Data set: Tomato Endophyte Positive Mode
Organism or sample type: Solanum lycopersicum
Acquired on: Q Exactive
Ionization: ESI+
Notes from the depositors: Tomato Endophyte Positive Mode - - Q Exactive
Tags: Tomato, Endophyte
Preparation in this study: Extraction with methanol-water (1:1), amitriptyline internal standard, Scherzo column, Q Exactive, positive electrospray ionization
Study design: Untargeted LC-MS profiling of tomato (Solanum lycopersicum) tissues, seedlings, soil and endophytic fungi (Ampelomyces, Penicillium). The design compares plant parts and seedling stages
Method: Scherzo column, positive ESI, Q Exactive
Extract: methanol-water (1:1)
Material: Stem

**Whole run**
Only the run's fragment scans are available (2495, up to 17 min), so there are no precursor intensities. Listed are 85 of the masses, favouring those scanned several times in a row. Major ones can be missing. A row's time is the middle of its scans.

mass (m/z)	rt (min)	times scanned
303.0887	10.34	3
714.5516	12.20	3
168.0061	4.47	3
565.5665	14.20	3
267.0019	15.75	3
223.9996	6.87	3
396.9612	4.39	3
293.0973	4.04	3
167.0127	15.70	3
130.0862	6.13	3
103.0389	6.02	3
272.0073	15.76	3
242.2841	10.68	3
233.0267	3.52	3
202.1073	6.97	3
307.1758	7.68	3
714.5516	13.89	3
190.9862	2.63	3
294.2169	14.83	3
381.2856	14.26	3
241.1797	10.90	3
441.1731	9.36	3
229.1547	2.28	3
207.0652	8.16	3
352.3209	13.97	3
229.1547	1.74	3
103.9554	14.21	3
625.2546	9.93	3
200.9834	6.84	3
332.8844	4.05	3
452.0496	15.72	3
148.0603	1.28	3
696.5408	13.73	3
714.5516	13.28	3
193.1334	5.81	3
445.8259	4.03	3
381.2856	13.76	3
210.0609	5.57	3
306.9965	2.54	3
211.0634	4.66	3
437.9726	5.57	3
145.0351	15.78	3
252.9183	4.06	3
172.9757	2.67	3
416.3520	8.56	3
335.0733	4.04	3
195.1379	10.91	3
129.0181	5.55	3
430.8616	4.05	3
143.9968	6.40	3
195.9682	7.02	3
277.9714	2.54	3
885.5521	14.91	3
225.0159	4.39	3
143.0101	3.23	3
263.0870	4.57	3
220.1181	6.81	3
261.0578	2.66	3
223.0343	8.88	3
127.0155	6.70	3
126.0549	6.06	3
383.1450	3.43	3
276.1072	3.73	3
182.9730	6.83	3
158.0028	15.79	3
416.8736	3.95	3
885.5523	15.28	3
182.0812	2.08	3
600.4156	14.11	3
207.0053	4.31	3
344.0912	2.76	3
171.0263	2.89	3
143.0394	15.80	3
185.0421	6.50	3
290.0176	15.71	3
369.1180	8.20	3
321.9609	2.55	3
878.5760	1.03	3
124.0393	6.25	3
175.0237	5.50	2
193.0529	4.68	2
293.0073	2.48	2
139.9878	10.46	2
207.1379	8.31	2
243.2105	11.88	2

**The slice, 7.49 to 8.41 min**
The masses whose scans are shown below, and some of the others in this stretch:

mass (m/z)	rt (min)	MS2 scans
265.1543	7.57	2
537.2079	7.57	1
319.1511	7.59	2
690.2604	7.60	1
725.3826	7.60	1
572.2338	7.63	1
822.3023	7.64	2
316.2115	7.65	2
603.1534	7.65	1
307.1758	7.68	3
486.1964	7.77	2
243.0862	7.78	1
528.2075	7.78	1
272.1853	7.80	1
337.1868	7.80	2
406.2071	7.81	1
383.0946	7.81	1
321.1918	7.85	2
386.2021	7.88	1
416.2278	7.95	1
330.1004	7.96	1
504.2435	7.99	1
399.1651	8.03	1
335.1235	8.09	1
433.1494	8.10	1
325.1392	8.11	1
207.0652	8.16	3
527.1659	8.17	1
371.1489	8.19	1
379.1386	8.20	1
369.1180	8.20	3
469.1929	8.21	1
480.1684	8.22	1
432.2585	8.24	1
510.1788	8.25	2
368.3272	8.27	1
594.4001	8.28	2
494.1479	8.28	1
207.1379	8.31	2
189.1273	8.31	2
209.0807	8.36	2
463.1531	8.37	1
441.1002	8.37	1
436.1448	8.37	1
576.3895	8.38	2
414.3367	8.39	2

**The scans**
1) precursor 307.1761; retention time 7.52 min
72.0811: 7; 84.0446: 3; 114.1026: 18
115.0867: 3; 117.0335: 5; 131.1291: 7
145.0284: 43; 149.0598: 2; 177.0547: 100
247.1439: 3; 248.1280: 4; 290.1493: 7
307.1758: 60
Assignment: [M+H]+ of Feruloyl agmatine (C15H22N4O3); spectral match. COc1cc(C=CC(=O)NCCCCN=C(N)N)ccc1O. Belongs to Phenylpropanoids and polyketides / Cinnamic acids and derivatives.
Annotated peaks:
72.0811: C4H10N+
114.1026: C5H12N3+
131.1291: C5H15N4+
145.0284: C9H5O2+
177.0547: C10H9O3+ feruloyl acylium
307.1758: precursor

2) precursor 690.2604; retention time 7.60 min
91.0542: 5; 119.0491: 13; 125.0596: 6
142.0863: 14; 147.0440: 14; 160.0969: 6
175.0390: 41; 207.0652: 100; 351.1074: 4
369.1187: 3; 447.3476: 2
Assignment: Formula only (level 4): ion C30H44NO17+; adduct uncertain.
Annotated peaks:
91.0542: C7H7+
119.0491: C8H7O+
125.0596: C7H9O2+
147.0440: C9H7O2+
160.0969: C7H14NO3+
175.0390: C10H7O3+
207.0652: C11H11O4+
351.1074: C17H19O8+

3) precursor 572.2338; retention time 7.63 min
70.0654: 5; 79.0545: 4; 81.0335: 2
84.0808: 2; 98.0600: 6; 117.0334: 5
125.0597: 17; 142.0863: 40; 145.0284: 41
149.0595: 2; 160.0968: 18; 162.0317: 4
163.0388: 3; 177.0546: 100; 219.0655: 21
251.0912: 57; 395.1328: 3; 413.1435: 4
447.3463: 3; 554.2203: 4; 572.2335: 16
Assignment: Composition C26H38NO13+; not identified further.
Annotated peaks:
70.0654: C4H8N+
79.0545: C6H7+
98.0600: C5H8NO+
117.0334: C8H5O+
125.0597: C7H9O2+
142.0863: C7H12NO2+
145.0284: C9H5O2+
160.0968: C7H14NO3+
177.0546: C10H9O3+
219.0655: C12H11O4+
251.0912: C13H15O5+
572.2335: precursor

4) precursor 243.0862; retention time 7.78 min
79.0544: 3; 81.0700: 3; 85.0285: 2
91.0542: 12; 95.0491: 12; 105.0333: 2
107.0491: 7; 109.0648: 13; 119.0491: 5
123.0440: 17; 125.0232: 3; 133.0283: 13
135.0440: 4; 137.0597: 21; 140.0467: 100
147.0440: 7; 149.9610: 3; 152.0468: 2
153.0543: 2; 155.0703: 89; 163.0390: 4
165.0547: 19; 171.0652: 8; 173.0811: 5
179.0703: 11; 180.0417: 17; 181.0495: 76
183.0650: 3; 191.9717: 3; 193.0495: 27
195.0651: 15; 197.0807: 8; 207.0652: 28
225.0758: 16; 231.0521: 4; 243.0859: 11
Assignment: Likely formula C11H14O6 ([M+H]+, ion C11H15O6+). Likely class: Organooxygen compounds.
Annotated peaks:
91.0542: C7H7+
95.0491: C6H7O+
107.0491: C7H7O+
109.0648: C7H9O+
119.0491: C8H7O+
123.0440: C7H7O2+
133.0283: C8H5O2+
135.0440: C8H7O2+
137.0597: C8H9O2+
140.0467: C7H8O3+•
147.0440: C9H7O2+
155.0703: C8H11O3+ (loss of C3H4O3)
165.0547: C9H9O3+ (loss of C2H6O3)
171.0652: C8H11O4+ (loss of C3H4O2)
173.0811: C8H13O4+ (loss of C3H2O2)
179.0703: C10H11O3+ (loss of CH2O2 + H2O)
180.0417: C9H8O4+•
181.0495: C9H9O4+ (loss of C2H6O2)
193.0495: C10H9O4+
195.0651: C10H11O4+ (loss of CH4O2)
197.0807: C10H13O4+ (loss of CH2O2)
207.0652: C11H11O4+ (loss of 2 H2O)
225.0758: C11H13O5+ (loss of H2O)
243.0859: precursor
Structure candidates for C11H14O6 [M+H]+, most likely first:
2,3-dihydroxy-1-(4-hydroxy-3,5-dimethoxyphenyl)propan-1-one, COc1cc(C(=O)C(O)CO)cc(OC)c1O 48%
methyl 2-hydroxy-2-(4-hydroxy-3,5-dimethoxyphenyl)acetate, COC(=O)C(O)c1cc(OC)c(O)c(OC)c1 4%
other 48%

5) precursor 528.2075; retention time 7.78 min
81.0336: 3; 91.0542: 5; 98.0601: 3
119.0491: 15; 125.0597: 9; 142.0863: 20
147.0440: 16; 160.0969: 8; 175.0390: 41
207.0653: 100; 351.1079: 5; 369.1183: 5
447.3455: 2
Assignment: Composition C24H34NO12+; not identified further.
Annotated peaks:
91.0542: C7H7+
119.0491: C8H7O+
125.0597: C7H9O2+
142.0863: C7H12NO2+
147.0440: C9H7O2+
160.0969: C7H14NO3+
175.0390: C10H7O3+
207.0653: C11H11O4+
351.1079: C17H19O8+
369.1183: C17H21O9+

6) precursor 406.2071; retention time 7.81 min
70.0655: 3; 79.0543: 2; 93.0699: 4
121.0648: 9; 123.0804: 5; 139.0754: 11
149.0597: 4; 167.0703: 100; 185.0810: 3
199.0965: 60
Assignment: Best formula C18H28O9 as [M+NH4]+; not identified further.
Annotated peaks:
121.0648: C8H9O+
123.0804: C8H11O+
139.0754: C8H11O2+
167.0703: C9H11O3+
199.0965: C10H15O4+

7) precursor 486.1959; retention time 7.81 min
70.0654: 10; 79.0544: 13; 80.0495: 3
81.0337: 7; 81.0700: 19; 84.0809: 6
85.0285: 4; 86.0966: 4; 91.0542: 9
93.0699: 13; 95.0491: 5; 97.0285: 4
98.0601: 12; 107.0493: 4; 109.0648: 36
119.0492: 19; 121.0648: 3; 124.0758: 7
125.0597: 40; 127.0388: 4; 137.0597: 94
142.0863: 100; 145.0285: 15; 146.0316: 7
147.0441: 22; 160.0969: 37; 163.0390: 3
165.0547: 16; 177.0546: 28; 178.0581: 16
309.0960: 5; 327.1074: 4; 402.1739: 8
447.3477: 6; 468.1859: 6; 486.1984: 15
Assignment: Composition C22H32NO11+; not identified further.
Annotated peaks:
70.0654: C4H8N+
79.0544: C6H7+
81.0337: C5H5O+
81.0700: C6H9+
84.0809: C5H10N+
86.0966: C5H12N+
91.0542: C7H7+
93.0699: C7H9+
95.0491: C6H7O+
97.0285: C5H5O2+
98.0601: C5H8NO+
107.0493: C7H7O+
109.0648: C7H9O+
119.0492: C8H7O+
124.0758: C7H10NO+
125.0597: C7H9O2+
137.0597: C8H9O2+
142.0863: C7H12NO2+
145.0285: C9H5O2+
147.0441: C9H7O2+
160.0969: C7H14NO3+
165.0547: C9H9O3+
177.0546: C10H9O3+
309.0960: C15H17O7+
468.1859: C22H30NO10+ (loss of H2O)
486.1984: precursor

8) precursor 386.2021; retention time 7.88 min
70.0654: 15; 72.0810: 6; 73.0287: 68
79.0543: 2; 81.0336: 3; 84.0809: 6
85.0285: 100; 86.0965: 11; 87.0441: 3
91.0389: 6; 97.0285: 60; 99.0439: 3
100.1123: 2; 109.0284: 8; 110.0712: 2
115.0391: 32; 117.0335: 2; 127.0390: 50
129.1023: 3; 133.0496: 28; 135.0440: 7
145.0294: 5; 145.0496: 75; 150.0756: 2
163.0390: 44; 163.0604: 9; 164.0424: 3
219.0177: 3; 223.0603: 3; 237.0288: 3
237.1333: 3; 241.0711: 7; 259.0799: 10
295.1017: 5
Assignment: Likely formula C15H28O10 ([M+NH4]+, ion C15H32NO10+).
Annotated peaks:
73.0287: C3H5O2+
85.0285: C4H5O2+
91.0389: C3H7O3+
97.0285: C5H5O2+
109.0284: C6H5O2+
115.0391: C5H7O3+
127.0390: C6H7O3+
133.0496: C5H9O4+
135.0440: C8H7O2+
145.0496: C6H9O4+
163.0390: C9H7O3+
163.0604: C6H11O5+
Structure candidates for C15H28O10 [M+NH4]+, most likely first:
CCCCOC1OC(COC2OCC(O)C(O)C2O)C(O)C(O)C1O (in silico) 7%
CCC(C)OC1OC(COC2OCC(O)C(O)C2O)C(O)C(O)C1O (in silico) 5%
CC(C)COC1OC(COC2OCC(O)C(O)C2O)C(O)C(O)C1O (in silico) 4%
other 84%

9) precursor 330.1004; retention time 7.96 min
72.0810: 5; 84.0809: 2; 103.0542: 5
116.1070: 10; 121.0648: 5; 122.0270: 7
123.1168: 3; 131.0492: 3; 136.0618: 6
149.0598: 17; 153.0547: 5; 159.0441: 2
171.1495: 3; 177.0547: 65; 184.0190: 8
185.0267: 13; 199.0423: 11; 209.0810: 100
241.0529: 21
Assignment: Composition C14H20NO6S+; not identified further.
Annotated peaks:
72.0810: C4H10N+
103.0542: C8H7+
116.1070: C6H14NO+
121.0648: C8H9O+
122.0270: C3H8NO2S+
149.0598: C9H9O2+
153.0547: C8H9O3+
177.0547: C10H9O3+
185.0267: C8H9O3S+
199.0423: C9H11O3S+
209.0810: C11H13O4+
241.0529: C11H13O4S+ (loss of C3H7NO2)

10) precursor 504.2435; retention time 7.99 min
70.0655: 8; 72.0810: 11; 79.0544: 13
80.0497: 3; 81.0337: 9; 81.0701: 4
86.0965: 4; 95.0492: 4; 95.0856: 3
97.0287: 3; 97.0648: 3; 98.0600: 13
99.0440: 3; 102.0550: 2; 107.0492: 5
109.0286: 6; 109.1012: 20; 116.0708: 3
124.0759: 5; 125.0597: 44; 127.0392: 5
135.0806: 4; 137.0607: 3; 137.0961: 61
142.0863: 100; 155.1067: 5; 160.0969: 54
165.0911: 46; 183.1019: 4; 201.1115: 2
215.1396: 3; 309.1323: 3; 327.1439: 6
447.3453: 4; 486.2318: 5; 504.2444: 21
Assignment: Composition C23H38NO11+; not identified further. Likely class: Saccharolipids.
Annotated peaks:
70.0655: C4H8N+
72.0810: C4H10N+
79.0544: C6H7+
81.0337: C5H5O+
86.0965: C5H12N+
98.0600: C5H8NO+
107.0492: C7H7O+
109.0286: C6H5O2+
109.1012: C8H13+
124.0759: C7H10NO+
125.0597: C7H9O2+
127.0392: C6H7O3+
135.0806: C9H11O+
137.0961: C9H13O+
142.0863: C7H12NO2+
155.1067: C9H15O2+
160.0969: C7H14NO3+
165.0911: C10H13O2+
183.1019: C10H15O3+
327.1439: C16H23O7+
486.2318: C23H36NO10+ (loss of H2O)
504.2444: precursor

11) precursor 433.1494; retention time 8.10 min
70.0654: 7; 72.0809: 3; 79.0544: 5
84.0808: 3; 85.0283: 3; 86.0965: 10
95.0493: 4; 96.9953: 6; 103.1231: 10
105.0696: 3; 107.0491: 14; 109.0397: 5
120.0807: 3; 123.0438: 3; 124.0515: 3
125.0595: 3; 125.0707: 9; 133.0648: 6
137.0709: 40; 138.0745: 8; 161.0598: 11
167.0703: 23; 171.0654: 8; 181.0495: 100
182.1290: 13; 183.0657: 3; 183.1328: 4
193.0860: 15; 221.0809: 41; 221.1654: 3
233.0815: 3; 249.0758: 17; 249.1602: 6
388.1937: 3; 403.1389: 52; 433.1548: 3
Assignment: Candidate ion formulas, none certain: C15H25N6O7S+ 0.14. Neutral losses: CH2O to 403.1389. Low-mass fragments fit 137.0709 C7H9N2O+, 125.0707 C6H9N2O+, 107.0491 C7H7O+, 103.1231 C5H15N2+, 86.0965 C5H12N+, 70.0654 C4H8N+.

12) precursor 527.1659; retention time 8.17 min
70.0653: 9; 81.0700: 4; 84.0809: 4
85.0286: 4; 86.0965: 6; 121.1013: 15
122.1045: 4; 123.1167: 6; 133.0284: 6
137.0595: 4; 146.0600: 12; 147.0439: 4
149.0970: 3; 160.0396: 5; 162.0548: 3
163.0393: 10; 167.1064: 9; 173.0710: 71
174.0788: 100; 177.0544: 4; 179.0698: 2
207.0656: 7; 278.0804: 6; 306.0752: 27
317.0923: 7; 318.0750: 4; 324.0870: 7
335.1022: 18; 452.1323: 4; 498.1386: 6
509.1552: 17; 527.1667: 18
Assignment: Candidate ion formulas, none certain: C26H27N2O10+ 0.66. If C26H27N2O10+: peaks explained: 509.1552 C26H25N2O9+, 498.1386 C25H24NO10+, 335.1022 C19H15N2O4+, 324.0870 C18H14NO5+, 318.0750 C19H12NO4+, 317.0923 C19H13N2O3+, 306.0752 C18H12NO4+, 278.0804 C17H12NO3+, 207.0656 C11H11O4+, 173.0710 C10H9N2O+, 167.1064 C10H15O2+, 163.0393 C9H7O3+, 160.0396 C9H6NO2+, 147.0439 C9H7O2+, 146.0600 C9H8NO+, 133.0284 C8H5O2+, 123.1167 C9H15+, 121.1013 C9H13+, 86.0965 C5H12N+, 84.0809 C5H10N+, 81.0700 C6H9+, 70.0653 C4H8N+. Neutral losses: H2O to 509.1552.

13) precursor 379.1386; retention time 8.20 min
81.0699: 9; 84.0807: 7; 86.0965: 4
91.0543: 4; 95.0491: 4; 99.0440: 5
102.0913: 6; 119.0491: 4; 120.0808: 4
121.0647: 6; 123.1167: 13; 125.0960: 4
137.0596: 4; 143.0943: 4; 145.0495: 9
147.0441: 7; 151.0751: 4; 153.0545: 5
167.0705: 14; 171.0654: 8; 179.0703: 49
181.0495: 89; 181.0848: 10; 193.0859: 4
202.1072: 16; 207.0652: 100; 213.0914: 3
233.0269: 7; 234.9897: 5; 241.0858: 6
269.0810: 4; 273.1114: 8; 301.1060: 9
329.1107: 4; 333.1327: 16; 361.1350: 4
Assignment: Likely formula C19H22O8 ([M+H]+, ion C19H23O8+).
Annotated peaks:
81.0699: C6H9+
91.0543: C7H7+
99.0440: C5H7O2+
119.0491: C8H7O+
121.0647: C8H9O+
123.1167: C9H15+
125.0960: C8H13O+
145.0495: C6H9O4+
147.0441: C9H7O2+
153.0545: C8H9O3+
167.0705: C9H11O3+
171.0654: C8H11O4+
179.0703: C10H11O3+
181.0495: C9H9O4+
193.0859: C11H13O3+
207.0652: C11H11O4+
241.0858: C15H13O3+
269.0810: C16H13O4+
273.1114: C16H17O4+
301.1060: C17H17O5+ (loss of C2H6O3)
333.1327: C18H21O6+ (loss of CH2O2)
Structure candidates for C19H22O8 [M+H]+, most likely first:
COc1cc(C(=O)C(CO)c2cc(OC)c(O)c(OC)c2)cc(OC)c1O 18%
COc1cc(C(=O)C(CO)Oc2c(OC)cccc2OC)cc(OC)c1O 7%
other 75%

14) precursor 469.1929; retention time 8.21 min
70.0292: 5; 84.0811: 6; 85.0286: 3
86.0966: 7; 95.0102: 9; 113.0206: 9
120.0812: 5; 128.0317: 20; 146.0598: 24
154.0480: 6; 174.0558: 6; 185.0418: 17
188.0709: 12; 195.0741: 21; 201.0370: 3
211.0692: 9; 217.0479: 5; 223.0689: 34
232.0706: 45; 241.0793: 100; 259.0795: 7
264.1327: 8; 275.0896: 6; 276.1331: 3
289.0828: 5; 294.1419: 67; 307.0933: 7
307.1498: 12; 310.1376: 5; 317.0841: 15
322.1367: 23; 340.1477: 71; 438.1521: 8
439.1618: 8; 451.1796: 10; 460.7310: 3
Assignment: Low-mass fragments fit 120.0812 C8H10N+, 86.0966 C5H12N+, 84.0811 C5H10N+, 70.0292 C3H4NO+.

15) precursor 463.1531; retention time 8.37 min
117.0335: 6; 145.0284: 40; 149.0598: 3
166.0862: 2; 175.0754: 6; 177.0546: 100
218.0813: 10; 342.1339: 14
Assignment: Likely formula C22H26N2O7S ([M+H]+, ion C22H27N2O7S+). Likely class: Carboxylic acids and derivatives.
Annotated peaks:
117.0335: C8H5O+
145.0284: C9H5O2+
175.0754: C11H11O2+
177.0546: C10H9O3+
218.0813: C12H12NO3+
342.1339: C19H20NO5+
Structure candidates for C22H26N2O7S [M+H]+, most likely first:
COc1cc(C=CC(=O)NCC(SCC(N)C(=O)O)c2ccc(O)c(OC)c2)ccc1O (in silico) 14%
other 86%

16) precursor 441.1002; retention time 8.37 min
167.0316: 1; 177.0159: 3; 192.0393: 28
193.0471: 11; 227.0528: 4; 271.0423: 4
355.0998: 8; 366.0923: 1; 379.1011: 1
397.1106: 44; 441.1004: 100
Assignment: Likely formula C17H22O12 ([M+Na]+, ion C17H22NaO12+). Likely class: Organooxygen compounds.
Annotated peaks:
177.0159: C7H6NaO4+
192.0393: C8H9NaO4+•
193.0471: C8H10NaO4+
227.0528: C8H12NaO6+
271.0423: C9H12NaO8+
355.0998: C14H20NaO9+ (loss of C3H2O3)
397.1106: C16H22NaO10+ (loss of CO2)
441.1004: precursor
Structure candidates for C17H22O12 [M+Na]+, most likely first:
COc1cc(O)cc(OC)c1OC1OC(COC(=O)CC(=O)O)C(O)C(O)C1O (in silico) 13%
COc1cc(OC2OC(COC(=O)CC(=O)O)C(O)C(O)C2O)cc(OC)c1O (in silico) 11%
other 76%

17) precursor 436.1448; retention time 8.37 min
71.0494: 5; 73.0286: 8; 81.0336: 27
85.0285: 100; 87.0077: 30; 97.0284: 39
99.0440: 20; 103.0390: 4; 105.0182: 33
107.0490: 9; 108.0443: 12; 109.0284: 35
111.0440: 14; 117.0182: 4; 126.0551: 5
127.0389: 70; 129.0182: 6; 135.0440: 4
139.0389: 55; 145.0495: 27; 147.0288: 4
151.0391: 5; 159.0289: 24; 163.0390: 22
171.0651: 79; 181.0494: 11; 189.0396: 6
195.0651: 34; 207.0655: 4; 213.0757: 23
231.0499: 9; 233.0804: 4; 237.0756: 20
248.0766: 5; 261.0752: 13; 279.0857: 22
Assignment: Appears at about the same time as scan 16, and the two masses fit one molecule, C17H22O12, as [M+Na]+ there and [M+NH4]+ here. That would make the ion C17H26NO12+.
Annotated peaks:
71.0494: C4H7O+
73.0286: C3H5O2+
81.0336: C5H5O+
85.0285: C4H5O2+
87.0077: C3H3O3+
97.0284: C5H5O2+
99.0440: C5H7O2+
105.0182: C3H5O4+
107.0490: C7H7O+
109.0284: C6H5O2+
111.0440: C6H7O2+
117.0182: C4H5O4+
127.0389: C6H7O3+
129.0182: C5H5O4+
135.0440: C8H7O2+
139.0389: C7H7O3+
145.0495: C6H9O4+
147.0288: C5H7O5+
151.0391: C8H7O3+
159.0289: C6H7O5+
163.0390: C9H7O3+
171.0651: C8H11O4+
181.0494: C9H9O4+
189.0396: C7H9O6+
195.0651: C10H11O4+
213.0757: C10H13O5+
231.0499: C9H11O7+
233.0804: C13H13O4+
237.0756: C12H13O5+
248.0766: C9H14NO7+
261.0752: C14H13O5+
279.0857: C14H15O6+

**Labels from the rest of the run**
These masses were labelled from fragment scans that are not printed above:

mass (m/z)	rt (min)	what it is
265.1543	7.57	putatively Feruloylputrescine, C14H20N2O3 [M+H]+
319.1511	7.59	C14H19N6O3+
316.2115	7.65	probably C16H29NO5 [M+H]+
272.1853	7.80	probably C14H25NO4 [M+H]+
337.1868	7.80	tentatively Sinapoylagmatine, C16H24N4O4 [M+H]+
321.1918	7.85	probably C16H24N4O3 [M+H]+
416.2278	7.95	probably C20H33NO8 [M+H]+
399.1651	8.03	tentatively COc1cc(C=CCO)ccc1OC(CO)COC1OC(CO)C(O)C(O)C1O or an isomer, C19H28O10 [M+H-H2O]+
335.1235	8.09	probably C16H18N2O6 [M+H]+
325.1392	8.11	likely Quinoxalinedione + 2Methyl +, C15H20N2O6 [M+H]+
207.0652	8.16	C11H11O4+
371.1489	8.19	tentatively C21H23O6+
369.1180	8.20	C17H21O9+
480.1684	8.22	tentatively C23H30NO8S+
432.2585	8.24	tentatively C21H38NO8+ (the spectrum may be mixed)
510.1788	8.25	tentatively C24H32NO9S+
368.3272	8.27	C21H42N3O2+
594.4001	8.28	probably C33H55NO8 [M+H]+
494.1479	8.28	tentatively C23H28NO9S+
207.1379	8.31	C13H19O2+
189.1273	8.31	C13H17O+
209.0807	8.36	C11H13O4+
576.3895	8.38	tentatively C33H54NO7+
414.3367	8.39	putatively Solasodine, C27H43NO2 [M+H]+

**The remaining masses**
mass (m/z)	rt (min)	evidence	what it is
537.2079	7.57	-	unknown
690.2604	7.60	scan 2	C30H44NO17+
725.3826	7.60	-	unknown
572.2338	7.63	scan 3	C26H38NO13+
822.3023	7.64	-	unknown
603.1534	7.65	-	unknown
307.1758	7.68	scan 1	putatively Feruloyl agmatine, C15H22N4O3 [M+H]+
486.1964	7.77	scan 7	C22H32NO11+
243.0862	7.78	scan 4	probably C11H14O6 [M+H]+
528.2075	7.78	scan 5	C24H34NO12+
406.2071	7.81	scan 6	probably C18H28O9 [M+NH4]+
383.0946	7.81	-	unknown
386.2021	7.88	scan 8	probably C15H28O10 [M+NH4]+
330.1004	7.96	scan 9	C14H20NO6S+
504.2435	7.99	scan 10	C23H38NO11+
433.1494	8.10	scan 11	unknown
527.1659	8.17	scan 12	unknown
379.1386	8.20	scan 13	probably C19H22O8 [M+H]+
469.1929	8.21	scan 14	unknown
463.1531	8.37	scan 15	probably C22H26N2O7S [M+H]+
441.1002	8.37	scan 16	probably C17H22O12 [M+Na]+
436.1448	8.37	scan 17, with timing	probably [M+NH4]+ of the molecule that gives 441.1002 (C17H22O12)

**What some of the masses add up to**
- At 8.37 min, 2 masses probably come from one molecule, C17H22O12: 441.1002 [M+Na]+ and 436.1448 [M+NH4]+.